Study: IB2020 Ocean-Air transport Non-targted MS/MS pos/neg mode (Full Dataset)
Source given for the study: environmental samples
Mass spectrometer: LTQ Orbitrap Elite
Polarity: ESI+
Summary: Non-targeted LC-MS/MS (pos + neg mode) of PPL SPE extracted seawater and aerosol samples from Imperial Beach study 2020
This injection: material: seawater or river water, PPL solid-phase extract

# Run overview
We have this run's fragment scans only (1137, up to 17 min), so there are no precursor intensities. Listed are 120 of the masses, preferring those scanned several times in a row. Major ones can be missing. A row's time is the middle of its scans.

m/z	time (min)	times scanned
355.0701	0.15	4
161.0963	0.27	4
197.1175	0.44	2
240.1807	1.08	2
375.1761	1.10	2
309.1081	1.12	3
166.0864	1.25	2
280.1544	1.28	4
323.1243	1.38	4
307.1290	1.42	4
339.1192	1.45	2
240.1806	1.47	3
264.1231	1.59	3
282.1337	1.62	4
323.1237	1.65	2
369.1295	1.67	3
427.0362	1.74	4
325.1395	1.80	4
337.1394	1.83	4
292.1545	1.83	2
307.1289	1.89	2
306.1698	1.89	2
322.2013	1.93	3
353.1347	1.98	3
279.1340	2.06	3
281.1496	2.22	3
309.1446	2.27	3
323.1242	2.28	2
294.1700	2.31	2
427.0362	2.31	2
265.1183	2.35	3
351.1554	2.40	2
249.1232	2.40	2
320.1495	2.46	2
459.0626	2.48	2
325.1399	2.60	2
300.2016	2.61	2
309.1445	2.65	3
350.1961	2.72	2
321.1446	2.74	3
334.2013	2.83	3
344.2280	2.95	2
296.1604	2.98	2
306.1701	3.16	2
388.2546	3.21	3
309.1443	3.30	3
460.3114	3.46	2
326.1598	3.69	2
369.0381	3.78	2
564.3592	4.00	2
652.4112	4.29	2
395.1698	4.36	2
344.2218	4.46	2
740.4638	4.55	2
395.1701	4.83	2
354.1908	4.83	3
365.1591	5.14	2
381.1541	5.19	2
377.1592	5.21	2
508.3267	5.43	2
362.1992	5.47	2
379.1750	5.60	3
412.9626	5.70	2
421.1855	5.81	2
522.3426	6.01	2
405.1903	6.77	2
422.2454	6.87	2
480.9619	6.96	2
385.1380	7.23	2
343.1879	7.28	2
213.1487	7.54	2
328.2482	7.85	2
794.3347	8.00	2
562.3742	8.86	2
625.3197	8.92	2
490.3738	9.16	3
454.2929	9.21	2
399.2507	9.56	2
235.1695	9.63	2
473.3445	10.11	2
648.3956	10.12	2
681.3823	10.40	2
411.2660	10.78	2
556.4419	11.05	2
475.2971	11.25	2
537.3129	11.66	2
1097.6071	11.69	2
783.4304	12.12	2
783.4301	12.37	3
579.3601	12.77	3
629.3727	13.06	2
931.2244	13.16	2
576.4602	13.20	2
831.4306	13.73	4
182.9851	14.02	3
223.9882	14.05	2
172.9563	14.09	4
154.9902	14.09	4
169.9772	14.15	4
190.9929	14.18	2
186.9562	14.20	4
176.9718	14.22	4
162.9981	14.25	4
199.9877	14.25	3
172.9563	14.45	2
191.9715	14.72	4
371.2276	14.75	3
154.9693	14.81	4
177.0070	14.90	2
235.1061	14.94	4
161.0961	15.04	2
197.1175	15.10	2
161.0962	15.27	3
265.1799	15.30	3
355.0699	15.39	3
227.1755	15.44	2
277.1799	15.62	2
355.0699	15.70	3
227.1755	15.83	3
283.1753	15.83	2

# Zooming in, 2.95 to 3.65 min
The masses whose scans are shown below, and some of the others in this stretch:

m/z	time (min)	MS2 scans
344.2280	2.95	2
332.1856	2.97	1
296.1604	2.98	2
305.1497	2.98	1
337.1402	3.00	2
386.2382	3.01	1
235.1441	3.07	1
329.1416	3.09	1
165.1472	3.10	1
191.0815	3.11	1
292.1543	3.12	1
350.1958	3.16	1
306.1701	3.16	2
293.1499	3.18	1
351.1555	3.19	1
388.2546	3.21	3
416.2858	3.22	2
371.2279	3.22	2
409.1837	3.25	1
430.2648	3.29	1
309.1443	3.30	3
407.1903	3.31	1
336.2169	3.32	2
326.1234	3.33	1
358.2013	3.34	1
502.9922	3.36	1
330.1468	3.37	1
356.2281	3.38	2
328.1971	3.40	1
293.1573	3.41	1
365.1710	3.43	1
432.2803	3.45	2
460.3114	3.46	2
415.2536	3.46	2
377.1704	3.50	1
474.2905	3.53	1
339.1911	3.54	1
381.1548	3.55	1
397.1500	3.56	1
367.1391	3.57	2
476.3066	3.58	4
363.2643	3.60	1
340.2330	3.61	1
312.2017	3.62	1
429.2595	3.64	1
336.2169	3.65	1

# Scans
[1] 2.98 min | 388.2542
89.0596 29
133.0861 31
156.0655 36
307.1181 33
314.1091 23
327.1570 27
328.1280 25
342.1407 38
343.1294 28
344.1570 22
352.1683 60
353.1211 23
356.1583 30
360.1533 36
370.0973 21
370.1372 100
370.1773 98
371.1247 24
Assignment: Best ion formula, uncertain: C16H38NO9+. This scan alone may not settle the call.

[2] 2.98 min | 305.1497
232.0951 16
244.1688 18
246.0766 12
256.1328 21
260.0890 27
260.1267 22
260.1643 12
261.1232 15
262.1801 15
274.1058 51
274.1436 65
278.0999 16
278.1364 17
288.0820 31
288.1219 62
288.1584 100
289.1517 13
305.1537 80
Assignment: Neutral losses: NH3 to 288.1219, CH5N to 274.1058, CH3NO to 260.1267. No confident formula. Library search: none.

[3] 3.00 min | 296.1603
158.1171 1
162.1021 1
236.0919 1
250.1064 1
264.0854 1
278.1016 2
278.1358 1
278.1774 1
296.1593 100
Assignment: Best ion formula, uncertain: C14H22N3O4+. Another ion of the same compound would help confirm this.

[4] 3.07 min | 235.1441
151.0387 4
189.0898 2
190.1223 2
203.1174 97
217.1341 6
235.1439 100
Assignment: Best ion formula, uncertain: C13H19N2O2+. Estimated probability 0.84.
Assigned peaks:
- 235.1439 C13H19N2O2+ (precursor)
- 203.1174 C12H15N2O+ (loss of CH4O)

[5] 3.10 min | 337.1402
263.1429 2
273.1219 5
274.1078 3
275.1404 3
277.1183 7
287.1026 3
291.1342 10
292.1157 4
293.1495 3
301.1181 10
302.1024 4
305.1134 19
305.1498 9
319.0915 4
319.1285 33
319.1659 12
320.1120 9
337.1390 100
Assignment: Best ion formula, uncertain: C16H21N2O6+.

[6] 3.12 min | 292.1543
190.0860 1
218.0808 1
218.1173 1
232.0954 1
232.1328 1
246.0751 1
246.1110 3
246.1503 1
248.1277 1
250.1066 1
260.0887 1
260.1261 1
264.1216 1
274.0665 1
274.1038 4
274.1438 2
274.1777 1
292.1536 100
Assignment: Best ion formula, uncertain: C16H22NO4+. This spectrum alone may not be enough to confirm it.

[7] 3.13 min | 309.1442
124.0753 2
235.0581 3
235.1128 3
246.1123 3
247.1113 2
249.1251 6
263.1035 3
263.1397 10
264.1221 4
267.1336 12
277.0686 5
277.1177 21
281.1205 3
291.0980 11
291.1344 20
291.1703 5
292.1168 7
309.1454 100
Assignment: Neutral losses: NH3 to 292.1168, CH4O to 277.1177, C2H2O to 267.1336, CH3NO to 264.1221. By mass alone: 124.0753 C7H10NO+. No confident formula. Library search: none.

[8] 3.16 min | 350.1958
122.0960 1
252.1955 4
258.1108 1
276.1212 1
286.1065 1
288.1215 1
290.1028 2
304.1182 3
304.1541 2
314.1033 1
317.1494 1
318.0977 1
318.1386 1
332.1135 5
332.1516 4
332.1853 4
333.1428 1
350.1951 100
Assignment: By mass alone: 122.0960 C8H12N+. No confident formula. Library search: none.

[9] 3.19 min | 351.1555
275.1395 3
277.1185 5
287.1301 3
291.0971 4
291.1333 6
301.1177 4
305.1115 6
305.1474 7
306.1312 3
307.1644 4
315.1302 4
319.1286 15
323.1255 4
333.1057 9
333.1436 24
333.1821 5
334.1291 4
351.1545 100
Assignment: Best ion formula, uncertain: C17H23N2O6+.

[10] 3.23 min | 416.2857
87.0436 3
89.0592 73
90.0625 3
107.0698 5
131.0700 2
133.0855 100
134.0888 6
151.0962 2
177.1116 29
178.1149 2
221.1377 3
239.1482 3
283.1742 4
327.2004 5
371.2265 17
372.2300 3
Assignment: C18H42NO9+; most likely C18H38O9 as [M+NH4]+. No structure assigned. Estimated probability 0.84. Likely class: Organooxygen compounds.
Assigned peaks:
- 371.2265 C16H35O9+ (loss of C2H7N)
- 327.2004 C14H31O8+ (loss of C4H11NO)
- 283.1742 C12H27O7+ (loss of C6H15NO2)
- 177.1116 C8H17O4+
- 133.0855 C6H13O3+
- 107.0698 C4H11O3+
- 89.0592 C4H9O2+
Chance of each structure for C18H38O9 [M+NH4]+:
- 3,6,9,12,15,18,21,24-octaoxahexacosan-1-ol, CCOCCOCCOCCOCCOCCOCCOCCOCCO (41%)
- none of these (59%)

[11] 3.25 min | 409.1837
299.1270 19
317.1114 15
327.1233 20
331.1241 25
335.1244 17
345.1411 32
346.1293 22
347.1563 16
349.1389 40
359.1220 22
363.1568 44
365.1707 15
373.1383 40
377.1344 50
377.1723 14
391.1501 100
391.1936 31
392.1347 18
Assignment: Best ion formula, uncertain: C16H34KO9+. Another ion of the same compound would help confirm this.

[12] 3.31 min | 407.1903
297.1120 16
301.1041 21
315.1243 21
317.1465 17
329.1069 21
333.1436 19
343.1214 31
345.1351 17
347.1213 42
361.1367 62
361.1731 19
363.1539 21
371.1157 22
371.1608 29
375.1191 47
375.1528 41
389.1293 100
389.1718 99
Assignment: Reads as metal adduct ion. Estimated probability 0.64.

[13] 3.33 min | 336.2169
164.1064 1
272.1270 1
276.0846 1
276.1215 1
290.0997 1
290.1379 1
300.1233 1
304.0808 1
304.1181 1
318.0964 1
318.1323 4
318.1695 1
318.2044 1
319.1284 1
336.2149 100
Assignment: Reads as calcium adduct ion (CaC13H34N3O4+). Estimated probability 0.58.

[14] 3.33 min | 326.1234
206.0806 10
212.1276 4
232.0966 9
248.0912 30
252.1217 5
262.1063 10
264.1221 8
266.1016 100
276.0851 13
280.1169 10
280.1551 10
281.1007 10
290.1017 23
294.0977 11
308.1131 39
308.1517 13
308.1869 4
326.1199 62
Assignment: Neutral losses: 2 H2O to 290.1017, CH3NO to 281.1007, CH2O2 to 280.1169, C2H4O2 to 266.1016. No confident formula. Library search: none.

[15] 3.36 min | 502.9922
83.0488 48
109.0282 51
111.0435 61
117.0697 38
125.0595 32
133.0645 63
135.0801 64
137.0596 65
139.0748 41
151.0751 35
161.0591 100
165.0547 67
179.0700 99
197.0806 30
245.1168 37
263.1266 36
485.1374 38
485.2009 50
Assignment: By mass alone: 151.0751 C9H11O2+, 139.0748 C8H11O2+, 137.0596 C8H9O2+, 135.0801 C9H11O+, 125.0595 C7H9O2+, 117.0697 C9H9+, 111.0435 C6H7O2+, 109.0282 C6H5O2+, 83.0488 C5H7O+. No confident formula. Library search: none.

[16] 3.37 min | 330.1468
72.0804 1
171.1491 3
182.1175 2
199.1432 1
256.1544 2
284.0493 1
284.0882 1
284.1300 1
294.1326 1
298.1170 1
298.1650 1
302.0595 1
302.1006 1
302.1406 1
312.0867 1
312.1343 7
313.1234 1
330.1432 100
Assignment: Best ion formula, uncertain: C17H20N3O4+.

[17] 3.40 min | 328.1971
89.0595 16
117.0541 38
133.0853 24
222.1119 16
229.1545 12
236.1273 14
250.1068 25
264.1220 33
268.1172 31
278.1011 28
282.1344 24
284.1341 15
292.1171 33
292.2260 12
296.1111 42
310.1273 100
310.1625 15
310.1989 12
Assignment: Best ion formula, uncertain: C13H30NO8+. This scan alone may not settle the call.

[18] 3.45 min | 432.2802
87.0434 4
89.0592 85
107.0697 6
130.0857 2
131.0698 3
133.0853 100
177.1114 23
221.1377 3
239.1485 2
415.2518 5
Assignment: Likely Nonaethylene glycol, OCCOCCOCCOCCOCCOCCOCCOCCOCCO (C18H38O10, [M+NH4]+). Estimated probability 0.88.
Assigned peaks:
- 415.2518 C18H39O10+ (loss of NH3)
- 177.1114 C8H17O4+ (*CCOCCOCCOCCO)
- 133.0853 C6H13O3+ (*CCOCCOCCO)
- 107.0697 C4H11O3+ (*OCCOCCO)
- 89.0592 C4H9O2+ (*CCOCCO)
- 87.0434 C4H7O2+
Chance of each structure for C18H38O10 [M+NH4]+:
- Nonaethylene glycol, OCCOCCOCCOCCOCCOCCOCCOCCOCCO (88%)
- none of these (12%)

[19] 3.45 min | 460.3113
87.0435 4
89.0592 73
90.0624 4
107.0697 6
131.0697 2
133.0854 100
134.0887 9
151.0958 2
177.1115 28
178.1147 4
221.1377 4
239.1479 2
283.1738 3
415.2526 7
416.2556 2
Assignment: Tentatively PEG-10EO, CCOCCOCCOCCOCCOCCOCCOCCOCCOCCO (C20H42O10, [M+NH4]+). Estimated probability 0.55.
Assigned peaks:
- 415.2526 C18H39O10+ (loss of C2H7N)
- 177.1115 C8H17O4+
- 133.0854 C6H13O3+
- 107.0697 C4H11O3+
- 89.0592 C4H9O2+
- 87.0435 C4H7O2+
Chance of each structure for C20H42O10 [M+NH4]+:
- PEG-10EO, CCOCCOCCOCCOCCOCCOCCOCCOCCOCCO (55%)
- none of these (45%)

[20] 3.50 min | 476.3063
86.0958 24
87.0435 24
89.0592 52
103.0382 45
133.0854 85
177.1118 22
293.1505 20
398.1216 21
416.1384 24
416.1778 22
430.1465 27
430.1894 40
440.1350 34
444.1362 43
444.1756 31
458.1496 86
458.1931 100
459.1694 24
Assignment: Best ion formula, uncertain: C20H46NO11+.

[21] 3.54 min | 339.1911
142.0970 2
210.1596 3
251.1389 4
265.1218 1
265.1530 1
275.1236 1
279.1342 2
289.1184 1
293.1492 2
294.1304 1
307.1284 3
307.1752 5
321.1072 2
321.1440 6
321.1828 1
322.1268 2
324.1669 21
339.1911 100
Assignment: Formula candidates: C17H27N2O5+, score 0.59. The first would be C17H26N2O5 as [M+H]+. Assuming C17H27N2O5+: assigned product ions: 293.1492 C15H21N2O4+, 265.1530 C14H21N2O3+, 251.1389 C13H19N2O3+. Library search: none.

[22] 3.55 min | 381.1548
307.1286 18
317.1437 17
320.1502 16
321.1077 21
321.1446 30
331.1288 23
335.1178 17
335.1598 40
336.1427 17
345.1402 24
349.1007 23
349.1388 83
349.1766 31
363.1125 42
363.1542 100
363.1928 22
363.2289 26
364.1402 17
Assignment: The ion is C19H25O8+. This scan alone may not settle the call.

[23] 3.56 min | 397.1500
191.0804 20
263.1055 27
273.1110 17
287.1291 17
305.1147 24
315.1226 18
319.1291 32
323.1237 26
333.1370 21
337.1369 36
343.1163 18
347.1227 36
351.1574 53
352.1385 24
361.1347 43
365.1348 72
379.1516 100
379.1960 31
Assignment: Reads as metal adduct ion. Estimated probability 0.71.

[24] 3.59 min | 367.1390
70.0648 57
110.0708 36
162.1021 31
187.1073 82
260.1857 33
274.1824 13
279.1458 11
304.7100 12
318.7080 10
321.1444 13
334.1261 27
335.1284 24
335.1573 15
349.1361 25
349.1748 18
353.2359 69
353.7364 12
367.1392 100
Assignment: By mass alone: 162.1021 C9H12N3+, 110.0708 C5H8N3+, 70.0648 C4H8N+. No confident formula. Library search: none.

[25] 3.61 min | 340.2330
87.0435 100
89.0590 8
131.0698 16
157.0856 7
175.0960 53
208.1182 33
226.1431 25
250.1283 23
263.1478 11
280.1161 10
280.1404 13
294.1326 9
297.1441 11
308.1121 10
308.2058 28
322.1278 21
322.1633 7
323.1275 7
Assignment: Best ion formula, uncertain: C15H34NO7+. This scan alone may not settle the call. Estimated probability 0.75.
Assigned peaks:
- 308.2058 C14H30NO6+ (loss of CH4O)
- 263.1478 C12H23O6+
- 226.1431 C12H20NO3+
- 175.0960 C8H15O4+
- 157.0856 C8H13O3+
- 131.0698 C6H11O3+
- 89.0590 C4H9O2+
- 87.0435 C4H7O2+

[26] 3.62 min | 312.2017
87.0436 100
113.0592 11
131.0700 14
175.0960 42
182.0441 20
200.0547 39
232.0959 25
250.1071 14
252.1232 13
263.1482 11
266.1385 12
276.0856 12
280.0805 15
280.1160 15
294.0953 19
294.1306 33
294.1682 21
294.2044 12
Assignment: C13H30NO7+; most likely C13H26O7 as [M+NH4]+. No structure assigned.

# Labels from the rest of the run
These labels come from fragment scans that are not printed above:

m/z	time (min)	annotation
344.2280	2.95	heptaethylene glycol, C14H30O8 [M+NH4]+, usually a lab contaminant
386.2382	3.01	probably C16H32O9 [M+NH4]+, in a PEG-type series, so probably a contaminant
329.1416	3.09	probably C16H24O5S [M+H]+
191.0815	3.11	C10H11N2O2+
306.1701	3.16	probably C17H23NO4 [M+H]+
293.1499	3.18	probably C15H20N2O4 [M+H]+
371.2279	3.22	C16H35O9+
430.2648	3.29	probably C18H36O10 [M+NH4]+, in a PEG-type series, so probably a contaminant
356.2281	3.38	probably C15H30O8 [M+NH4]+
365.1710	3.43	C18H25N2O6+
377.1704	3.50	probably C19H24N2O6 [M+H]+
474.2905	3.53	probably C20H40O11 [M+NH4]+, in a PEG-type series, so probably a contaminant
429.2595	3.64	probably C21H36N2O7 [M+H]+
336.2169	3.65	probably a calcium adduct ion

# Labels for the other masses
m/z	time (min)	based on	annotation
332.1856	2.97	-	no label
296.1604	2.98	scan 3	tentatively C14H22N3O4+
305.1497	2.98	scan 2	no label
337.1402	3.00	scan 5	tentatively C16H21N2O6+
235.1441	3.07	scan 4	tentatively C13H19N2O2+
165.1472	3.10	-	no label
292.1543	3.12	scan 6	tentatively C16H22NO4+
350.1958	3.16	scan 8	no label
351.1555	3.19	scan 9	tentatively C17H23N2O6+
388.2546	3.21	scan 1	tentatively C16H38NO9+
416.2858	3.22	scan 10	probably C18H38O9 [M+NH4]+, in a PEG-type series, so probably a contaminant
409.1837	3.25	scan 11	tentatively C16H34KO9+
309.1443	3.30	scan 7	no label
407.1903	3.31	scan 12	probably a metal adduct ion
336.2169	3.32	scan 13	probably a calcium adduct ion
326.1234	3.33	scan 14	no label
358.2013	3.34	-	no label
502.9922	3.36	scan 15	no label
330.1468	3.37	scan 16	tentatively C17H20N3O4+
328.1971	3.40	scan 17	tentatively C13H30NO8+
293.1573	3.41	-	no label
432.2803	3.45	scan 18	likely Nonaethylene glycol, C18H38O10 [M+NH4]+, usually a lab contaminant
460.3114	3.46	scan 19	tentatively PEG-10EO, C20H42O10 [M+NH4]+, usually a lab contaminant
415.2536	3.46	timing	probably [M+H]+ of the molecule that gives 432.2803 (likely Nonaethylene glycol), usually a lab contaminant
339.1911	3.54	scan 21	no label
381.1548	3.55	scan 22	probably C19H25O8+
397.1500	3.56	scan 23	probably a metal adduct ion
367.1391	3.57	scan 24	no label
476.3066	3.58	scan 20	tentatively C20H46NO11+
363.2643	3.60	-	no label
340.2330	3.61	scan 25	tentatively C15H34NO7+
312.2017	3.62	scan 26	probably C13H26O7 [M+NH4]+

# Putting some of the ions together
- At 3.45 min, 2 masses probably come from one molecule, likely Nonaethylene glycol (C18H38O10), usually a lab contaminant: 432.2803 [M+NH4]+ and 415.2536 [M+H]+.